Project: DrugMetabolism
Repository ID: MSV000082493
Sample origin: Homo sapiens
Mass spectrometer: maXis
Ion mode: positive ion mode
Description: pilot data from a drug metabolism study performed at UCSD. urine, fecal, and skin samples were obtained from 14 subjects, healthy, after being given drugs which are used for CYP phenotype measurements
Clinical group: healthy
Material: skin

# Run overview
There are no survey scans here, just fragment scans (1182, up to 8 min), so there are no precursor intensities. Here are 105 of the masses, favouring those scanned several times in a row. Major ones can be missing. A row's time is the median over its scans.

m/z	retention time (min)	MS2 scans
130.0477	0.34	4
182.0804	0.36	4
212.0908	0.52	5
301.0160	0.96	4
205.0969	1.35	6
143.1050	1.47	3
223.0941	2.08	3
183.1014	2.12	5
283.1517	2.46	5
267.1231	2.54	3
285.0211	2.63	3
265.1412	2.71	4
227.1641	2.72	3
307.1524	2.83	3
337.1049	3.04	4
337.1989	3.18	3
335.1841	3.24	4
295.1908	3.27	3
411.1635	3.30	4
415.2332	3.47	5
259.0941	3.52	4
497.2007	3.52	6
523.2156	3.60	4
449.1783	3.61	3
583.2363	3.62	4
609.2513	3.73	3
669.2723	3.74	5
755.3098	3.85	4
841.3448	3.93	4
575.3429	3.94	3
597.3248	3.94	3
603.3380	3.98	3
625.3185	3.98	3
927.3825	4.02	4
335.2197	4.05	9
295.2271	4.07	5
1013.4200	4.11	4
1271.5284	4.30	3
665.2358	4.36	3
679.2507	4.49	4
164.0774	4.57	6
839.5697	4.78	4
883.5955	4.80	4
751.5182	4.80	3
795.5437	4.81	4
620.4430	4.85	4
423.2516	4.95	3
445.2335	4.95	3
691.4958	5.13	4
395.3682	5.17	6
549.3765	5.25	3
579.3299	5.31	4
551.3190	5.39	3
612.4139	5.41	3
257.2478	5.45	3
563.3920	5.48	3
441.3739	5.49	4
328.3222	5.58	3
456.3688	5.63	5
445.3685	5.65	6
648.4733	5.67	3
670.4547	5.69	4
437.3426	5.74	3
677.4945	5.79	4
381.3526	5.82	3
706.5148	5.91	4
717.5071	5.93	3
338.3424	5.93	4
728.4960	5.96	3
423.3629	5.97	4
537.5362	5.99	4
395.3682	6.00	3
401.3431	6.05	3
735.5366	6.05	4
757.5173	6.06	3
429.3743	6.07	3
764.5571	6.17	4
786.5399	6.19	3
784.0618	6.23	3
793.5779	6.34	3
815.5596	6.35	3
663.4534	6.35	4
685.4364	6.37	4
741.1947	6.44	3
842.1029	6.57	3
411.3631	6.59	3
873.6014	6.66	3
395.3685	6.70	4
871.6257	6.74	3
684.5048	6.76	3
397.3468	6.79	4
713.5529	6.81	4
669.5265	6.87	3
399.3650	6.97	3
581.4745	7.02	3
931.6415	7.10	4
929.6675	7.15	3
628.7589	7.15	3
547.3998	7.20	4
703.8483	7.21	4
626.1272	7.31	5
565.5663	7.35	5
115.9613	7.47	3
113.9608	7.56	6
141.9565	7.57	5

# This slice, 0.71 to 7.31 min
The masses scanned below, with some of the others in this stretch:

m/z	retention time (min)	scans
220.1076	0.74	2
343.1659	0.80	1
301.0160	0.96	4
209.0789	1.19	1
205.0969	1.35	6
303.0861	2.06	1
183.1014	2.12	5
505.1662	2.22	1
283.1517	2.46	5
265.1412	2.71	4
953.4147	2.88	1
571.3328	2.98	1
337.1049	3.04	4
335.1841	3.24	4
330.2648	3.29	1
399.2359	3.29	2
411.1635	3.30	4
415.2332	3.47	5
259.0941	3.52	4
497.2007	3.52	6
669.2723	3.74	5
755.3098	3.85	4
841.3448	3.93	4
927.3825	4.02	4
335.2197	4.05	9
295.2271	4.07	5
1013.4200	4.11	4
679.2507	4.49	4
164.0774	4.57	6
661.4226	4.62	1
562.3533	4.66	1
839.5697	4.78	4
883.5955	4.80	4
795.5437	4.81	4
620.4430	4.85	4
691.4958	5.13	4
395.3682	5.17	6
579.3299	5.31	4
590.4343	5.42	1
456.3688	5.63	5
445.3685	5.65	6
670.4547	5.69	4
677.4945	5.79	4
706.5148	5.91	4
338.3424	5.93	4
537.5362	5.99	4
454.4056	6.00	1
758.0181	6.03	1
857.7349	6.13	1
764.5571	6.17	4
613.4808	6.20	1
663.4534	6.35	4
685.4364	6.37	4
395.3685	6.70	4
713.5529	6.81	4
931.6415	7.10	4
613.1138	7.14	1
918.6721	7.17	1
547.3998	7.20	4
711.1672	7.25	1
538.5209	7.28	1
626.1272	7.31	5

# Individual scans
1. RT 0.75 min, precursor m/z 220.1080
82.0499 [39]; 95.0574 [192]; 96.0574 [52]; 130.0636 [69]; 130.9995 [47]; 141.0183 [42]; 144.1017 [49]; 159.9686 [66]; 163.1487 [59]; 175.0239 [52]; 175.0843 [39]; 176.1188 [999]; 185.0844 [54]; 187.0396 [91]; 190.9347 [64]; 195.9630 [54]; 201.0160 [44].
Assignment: Formula candidates: C11H14N3O2+ 0.43. Losses from the precursor: CO2 to 176.1188.

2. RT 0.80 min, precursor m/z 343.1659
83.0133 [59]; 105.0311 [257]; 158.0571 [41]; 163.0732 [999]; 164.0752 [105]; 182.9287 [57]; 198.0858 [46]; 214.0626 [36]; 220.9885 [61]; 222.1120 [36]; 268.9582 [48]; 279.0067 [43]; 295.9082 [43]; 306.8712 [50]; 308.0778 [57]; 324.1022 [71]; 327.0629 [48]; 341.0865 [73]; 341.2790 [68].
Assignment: Formula candidates: C19H23N2O4+ 0.36; C17H28O5P+ 0.08. Low-mass fragments fit 83.0133 C4H3O2+.

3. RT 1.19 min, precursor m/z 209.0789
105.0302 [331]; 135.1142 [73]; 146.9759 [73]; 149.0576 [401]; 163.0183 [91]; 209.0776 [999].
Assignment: Ion formula probably C9H14NaO4+. Confidence 0.50.
Fragment ions:
209.0776 C9H14NaO4+ (precursor)
105.0302 C5H6NaO+ loss of C4H8O3

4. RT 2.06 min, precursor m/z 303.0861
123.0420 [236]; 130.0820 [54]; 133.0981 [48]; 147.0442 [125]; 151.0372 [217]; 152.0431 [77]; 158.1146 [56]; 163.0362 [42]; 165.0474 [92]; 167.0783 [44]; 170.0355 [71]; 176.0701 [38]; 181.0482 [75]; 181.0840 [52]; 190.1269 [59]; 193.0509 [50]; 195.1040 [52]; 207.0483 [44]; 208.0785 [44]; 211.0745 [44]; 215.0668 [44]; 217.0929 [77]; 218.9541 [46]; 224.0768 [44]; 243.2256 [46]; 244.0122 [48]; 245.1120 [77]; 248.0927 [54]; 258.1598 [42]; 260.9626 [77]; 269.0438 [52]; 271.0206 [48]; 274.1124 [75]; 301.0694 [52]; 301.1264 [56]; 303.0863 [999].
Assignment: Ion formula probably C16H15O6+.

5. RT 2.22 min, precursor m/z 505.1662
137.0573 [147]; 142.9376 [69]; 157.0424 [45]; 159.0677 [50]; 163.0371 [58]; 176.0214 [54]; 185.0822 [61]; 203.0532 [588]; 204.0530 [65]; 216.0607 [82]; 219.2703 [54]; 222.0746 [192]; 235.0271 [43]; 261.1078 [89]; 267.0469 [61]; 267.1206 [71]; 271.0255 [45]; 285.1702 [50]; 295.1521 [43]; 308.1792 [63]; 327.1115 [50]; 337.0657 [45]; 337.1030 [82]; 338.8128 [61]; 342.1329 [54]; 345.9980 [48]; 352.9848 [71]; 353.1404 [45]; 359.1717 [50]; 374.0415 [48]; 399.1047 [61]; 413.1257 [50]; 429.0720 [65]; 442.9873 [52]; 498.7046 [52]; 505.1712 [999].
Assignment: Formula candidates: C20H29N2O13+ 0.09.

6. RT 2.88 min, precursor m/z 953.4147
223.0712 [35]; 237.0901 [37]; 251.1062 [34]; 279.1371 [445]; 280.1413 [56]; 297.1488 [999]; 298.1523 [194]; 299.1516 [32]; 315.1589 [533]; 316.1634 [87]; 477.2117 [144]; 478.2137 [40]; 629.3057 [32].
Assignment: Ion formula probably C50H65O18+. Confidence 0.88.
Candidates for C25H32O9 [2M+H]+, with the chance of each:
OCC1OC(OC2CCc3ccc(O)c(c3)-c3cc(ccc3O)CCC(O)C2)C(O)C(O)C1O 24%
something else 76%
Fragment ions:
315.1589 C19H23O4+
297.1488 C19H21O3+
279.1371 C19H19O2+

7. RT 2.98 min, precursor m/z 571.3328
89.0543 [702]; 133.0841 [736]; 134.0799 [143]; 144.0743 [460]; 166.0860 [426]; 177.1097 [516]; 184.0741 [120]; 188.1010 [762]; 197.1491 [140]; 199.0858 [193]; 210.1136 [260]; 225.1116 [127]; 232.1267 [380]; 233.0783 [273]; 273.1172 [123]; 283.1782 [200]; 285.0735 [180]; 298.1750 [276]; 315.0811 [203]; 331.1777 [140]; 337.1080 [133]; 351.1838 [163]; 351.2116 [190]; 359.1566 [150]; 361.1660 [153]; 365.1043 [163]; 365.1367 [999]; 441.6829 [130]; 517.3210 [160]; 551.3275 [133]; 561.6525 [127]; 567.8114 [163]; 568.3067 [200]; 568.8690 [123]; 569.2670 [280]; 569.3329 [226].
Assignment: Losses from the precursor: HF to 551.3275. Low-mass fragments fit 144.0743 C5H10N3O2+, 134.0799 C5H12NO3+.

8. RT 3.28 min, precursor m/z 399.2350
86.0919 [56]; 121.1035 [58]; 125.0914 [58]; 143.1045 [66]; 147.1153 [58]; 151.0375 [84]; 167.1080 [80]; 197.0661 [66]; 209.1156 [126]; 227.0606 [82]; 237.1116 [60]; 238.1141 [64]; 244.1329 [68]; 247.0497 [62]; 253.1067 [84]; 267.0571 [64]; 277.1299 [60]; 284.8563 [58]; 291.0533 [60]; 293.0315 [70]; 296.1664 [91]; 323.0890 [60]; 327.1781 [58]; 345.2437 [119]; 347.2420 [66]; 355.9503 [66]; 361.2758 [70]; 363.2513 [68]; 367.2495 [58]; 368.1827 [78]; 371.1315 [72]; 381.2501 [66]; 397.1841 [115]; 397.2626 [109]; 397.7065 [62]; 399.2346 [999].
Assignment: Ion formula C19H36NaO7+; adduct and structure open. Another ion of the same compound would help confirm this.

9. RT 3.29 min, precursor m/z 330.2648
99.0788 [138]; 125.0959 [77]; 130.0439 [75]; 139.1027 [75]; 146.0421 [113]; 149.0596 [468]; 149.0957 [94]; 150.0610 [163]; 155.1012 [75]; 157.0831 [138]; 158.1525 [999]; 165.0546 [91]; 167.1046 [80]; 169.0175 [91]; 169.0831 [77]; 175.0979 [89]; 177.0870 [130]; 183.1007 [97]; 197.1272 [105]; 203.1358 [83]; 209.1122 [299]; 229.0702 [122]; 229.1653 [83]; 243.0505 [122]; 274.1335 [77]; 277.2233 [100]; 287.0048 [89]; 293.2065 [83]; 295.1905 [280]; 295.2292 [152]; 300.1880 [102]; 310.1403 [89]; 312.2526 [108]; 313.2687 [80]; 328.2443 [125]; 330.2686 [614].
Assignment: Formula candidates: C18H36NO4+ 0.84. Top candidate: [M+H]+ of C18H35NO4. Under C18H36NO4+: peaks explained: 312.2526 C18H34NO3+, 169.0831 C9H13O3+, 167.1046 C10H15O2+, 158.1525 C9H20NO+, 149.0957 C10H13O+, 149.0596 C9H9O2+, 146.0421 C5H8NO4+, 125.0959 C8H13O+, 99.0788 C6H11O+. Losses from the precursor: H2O to 312.2526.

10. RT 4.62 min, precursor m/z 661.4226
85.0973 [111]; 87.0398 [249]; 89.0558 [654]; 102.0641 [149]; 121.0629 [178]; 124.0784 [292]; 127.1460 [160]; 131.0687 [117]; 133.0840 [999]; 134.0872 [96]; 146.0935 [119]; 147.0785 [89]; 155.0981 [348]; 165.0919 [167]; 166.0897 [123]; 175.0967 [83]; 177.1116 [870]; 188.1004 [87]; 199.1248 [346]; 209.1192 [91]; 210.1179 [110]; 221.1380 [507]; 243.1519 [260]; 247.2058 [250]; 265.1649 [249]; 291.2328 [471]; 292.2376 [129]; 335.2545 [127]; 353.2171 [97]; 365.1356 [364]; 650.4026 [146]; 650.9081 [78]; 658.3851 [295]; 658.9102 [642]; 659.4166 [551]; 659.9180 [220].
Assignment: Low-mass fragments fit 127.1460 C9H19+, 102.0641 C3H8N3O+.

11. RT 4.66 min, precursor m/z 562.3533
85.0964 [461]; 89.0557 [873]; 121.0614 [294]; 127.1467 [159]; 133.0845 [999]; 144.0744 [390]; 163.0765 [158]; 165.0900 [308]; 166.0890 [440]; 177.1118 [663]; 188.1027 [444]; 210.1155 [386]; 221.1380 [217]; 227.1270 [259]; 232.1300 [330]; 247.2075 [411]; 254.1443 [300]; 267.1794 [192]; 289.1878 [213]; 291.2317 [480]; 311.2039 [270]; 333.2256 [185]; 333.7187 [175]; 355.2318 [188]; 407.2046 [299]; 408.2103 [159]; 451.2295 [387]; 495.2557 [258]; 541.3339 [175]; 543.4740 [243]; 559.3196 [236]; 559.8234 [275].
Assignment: Low-mass fragments fit 144.0744 C5H10N3O2+, 127.1467 C9H19+.

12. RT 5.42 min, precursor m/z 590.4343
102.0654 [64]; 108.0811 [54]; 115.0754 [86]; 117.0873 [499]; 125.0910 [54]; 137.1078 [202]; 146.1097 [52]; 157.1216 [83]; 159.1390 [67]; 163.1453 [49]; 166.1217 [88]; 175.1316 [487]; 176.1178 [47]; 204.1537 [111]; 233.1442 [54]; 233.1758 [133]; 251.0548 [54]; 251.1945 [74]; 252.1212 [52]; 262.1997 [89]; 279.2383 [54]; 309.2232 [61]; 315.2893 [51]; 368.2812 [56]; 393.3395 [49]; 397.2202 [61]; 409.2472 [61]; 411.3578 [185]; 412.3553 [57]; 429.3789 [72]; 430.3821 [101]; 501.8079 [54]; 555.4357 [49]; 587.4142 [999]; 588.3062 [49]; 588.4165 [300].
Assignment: Low-mass fragments fit 137.1078 C8H13N2+, 108.0811 C7H10N+.

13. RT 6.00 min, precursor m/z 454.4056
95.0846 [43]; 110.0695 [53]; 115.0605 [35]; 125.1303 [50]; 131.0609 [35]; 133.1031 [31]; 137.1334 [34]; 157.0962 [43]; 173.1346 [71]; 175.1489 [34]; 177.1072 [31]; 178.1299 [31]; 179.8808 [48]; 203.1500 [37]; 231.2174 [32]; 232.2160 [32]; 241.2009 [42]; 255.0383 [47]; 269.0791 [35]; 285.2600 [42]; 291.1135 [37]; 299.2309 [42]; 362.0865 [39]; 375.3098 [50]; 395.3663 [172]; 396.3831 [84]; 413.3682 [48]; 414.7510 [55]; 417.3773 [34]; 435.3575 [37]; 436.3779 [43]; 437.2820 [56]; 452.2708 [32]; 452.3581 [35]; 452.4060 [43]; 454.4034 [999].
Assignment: Low-mass fragments fit 125.1303 C9H17+.

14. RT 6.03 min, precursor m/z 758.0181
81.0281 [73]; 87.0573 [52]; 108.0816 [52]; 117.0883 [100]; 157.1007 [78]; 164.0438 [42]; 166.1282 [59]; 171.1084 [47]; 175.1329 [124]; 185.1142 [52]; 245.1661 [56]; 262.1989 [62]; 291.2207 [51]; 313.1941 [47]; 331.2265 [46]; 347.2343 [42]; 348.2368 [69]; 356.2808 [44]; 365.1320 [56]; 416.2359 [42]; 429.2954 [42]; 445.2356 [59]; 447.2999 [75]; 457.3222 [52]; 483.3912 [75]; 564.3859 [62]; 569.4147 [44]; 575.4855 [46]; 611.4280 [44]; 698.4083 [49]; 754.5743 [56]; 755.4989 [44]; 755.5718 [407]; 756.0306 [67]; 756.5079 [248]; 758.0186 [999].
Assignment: Low-mass fragments fit 157.1007 C12H13+, 108.0816 C7H10N+.

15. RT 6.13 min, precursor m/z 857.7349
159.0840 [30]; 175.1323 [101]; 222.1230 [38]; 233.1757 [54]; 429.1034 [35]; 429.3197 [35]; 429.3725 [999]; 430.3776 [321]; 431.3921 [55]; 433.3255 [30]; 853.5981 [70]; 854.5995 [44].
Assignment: Ion formula probably C58H97O4+. This scan alone may not settle the call. Confidence 0.81.
Fragment ions:
429.3725 C29H49O2+
233.1757 C12H25O4+
175.1323 C9H19O3+

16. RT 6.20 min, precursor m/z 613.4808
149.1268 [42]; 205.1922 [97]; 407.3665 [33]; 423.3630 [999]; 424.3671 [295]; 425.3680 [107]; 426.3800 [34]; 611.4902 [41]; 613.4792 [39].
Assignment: Ion formula probably C39H65O5+. Confidence 0.57.
Fragment ions:
613.4792 C39H65O5+ (precursor)
423.3630 C30H47O+ loss of C9H18O4
205.1922 C15H25+

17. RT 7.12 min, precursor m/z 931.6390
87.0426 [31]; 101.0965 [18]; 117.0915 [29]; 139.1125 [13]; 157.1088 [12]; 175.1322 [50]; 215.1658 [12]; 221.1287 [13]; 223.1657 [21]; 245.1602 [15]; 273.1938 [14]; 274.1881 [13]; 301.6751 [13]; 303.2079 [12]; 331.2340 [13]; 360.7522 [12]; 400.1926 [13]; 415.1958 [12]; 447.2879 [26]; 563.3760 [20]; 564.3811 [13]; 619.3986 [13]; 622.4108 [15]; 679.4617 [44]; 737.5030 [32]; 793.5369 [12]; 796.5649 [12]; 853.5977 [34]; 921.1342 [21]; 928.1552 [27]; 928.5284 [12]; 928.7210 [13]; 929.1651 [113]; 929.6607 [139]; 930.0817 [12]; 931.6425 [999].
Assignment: Low-mass fragments fit 139.1125 C9H15O+, 117.0915 C6H13O2+, 87.0426 C4H7O2+.

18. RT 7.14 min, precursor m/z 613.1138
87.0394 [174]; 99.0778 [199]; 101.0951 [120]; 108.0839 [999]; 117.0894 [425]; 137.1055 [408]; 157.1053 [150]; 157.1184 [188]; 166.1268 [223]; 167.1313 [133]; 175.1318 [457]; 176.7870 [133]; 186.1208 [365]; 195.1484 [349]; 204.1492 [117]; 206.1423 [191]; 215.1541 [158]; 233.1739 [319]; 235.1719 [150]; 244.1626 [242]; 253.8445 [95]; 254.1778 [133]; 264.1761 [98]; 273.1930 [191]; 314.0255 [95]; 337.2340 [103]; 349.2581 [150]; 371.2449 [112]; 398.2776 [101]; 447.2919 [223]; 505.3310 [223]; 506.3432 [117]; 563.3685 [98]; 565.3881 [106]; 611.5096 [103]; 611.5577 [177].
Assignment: Reads as siloxane background ion. This scan alone may not settle the call. Confidence 0.87.

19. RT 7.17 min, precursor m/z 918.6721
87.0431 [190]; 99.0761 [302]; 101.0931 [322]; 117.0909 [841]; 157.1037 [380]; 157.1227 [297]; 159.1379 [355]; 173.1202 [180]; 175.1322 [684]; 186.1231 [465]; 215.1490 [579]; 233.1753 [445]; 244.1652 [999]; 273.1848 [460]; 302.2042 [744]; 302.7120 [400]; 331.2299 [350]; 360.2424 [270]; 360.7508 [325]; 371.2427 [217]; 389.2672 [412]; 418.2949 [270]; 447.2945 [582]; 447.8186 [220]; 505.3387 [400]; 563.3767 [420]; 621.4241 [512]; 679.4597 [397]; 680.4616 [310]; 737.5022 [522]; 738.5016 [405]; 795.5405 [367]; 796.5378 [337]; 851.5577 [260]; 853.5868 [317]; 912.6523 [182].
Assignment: Low-mass fragments fit 157.1227 C9H17O2+, 87.0431 C4H7O2+.

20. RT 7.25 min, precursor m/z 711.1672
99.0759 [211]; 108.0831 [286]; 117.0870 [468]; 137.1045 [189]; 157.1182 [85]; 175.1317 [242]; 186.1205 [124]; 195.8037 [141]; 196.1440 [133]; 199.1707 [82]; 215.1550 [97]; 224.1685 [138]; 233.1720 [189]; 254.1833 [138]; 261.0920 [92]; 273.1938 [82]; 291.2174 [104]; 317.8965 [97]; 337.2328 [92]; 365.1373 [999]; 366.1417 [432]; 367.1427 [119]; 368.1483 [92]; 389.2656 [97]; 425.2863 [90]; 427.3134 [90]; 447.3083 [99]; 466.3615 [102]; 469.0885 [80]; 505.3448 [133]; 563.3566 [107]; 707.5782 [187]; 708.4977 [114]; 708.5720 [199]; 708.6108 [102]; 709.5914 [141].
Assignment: Ion formula probably C36H32NaO14+. Some main peaks are unassigned, so the spectrum may be mixed.

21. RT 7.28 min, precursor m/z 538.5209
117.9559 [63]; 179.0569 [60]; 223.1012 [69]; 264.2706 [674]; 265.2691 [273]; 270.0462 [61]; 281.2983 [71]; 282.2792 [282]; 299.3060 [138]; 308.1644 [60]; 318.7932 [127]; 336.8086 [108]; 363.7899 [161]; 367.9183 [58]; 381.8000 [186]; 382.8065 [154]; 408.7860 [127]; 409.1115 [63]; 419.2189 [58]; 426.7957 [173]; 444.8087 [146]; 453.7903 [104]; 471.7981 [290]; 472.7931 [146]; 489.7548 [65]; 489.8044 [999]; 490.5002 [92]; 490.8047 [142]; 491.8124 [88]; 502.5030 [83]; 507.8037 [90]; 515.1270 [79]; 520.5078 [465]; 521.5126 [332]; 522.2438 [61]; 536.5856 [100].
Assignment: Ion formula C34H68NO3+; adduct and structure open. Some main peaks are unassigned, so the spectrum may be mixed.

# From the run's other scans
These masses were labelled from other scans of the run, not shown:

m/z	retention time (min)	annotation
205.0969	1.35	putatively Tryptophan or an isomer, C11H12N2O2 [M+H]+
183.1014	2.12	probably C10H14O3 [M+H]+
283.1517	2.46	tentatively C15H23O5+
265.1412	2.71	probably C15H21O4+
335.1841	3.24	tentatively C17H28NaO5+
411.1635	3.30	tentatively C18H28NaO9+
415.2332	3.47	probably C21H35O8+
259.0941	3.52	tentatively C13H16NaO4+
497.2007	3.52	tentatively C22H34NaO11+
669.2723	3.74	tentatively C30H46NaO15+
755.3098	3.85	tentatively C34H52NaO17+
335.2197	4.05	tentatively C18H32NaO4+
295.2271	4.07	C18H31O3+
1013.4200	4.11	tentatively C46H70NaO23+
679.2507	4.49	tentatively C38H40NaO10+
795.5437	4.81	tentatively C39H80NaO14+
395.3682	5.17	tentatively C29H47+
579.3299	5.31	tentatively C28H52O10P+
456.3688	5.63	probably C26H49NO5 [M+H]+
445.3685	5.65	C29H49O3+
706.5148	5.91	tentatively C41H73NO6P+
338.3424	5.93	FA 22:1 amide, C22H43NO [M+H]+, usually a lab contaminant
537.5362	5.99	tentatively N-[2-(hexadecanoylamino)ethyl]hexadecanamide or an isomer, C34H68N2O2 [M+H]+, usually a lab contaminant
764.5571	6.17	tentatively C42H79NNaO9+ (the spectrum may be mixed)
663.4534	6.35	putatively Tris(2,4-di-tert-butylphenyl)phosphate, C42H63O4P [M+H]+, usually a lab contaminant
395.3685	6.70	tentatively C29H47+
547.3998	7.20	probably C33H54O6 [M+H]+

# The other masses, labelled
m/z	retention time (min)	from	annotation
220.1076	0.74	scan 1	unlabelled
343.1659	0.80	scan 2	unlabelled
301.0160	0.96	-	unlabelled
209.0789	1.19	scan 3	tentatively C9H14NaO4+
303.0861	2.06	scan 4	tentatively C16H15O6+
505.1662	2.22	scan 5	unlabelled
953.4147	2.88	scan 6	tentatively C50H65O18+
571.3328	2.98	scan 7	unlabelled
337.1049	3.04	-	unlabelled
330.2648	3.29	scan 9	unlabelled
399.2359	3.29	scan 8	probably C19H36NaO7+
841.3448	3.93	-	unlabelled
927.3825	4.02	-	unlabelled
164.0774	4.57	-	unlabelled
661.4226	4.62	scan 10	unlabelled
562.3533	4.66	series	probably a PEG-type polymer or detergent, in a series with steps of C2H4O
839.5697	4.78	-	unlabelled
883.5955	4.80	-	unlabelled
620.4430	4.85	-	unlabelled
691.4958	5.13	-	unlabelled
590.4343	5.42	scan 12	unlabelled
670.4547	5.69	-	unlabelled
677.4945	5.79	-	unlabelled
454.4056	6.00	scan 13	unlabelled
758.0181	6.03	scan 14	unlabelled
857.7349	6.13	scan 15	tentatively C58H97O4+
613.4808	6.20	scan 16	tentatively C39H65O5+
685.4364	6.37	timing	probably [M+Na]+ of the molecule that gives 663.4534 (putatively Tris(2,4-di-tert-butylphenyl)phosphate), usually a lab contaminant
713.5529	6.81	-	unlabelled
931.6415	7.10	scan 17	unlabelled
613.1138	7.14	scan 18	probably a siloxane background ion
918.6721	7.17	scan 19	unlabelled
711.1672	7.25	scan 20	tentatively C36H32NaO14+ (the spectrum may be mixed)
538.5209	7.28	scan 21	probably C34H68NO3+ (the spectrum may be mixed)
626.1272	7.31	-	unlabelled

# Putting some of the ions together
- At 6.35 min, 2 masses probably come from one molecule, putatively Tris(2,4-di-tert-butylphenyl)phosphate (C42H63O4P), usually a lab contaminant: 663.4534 [M+H]+ and 685.4364 [M+Na]+.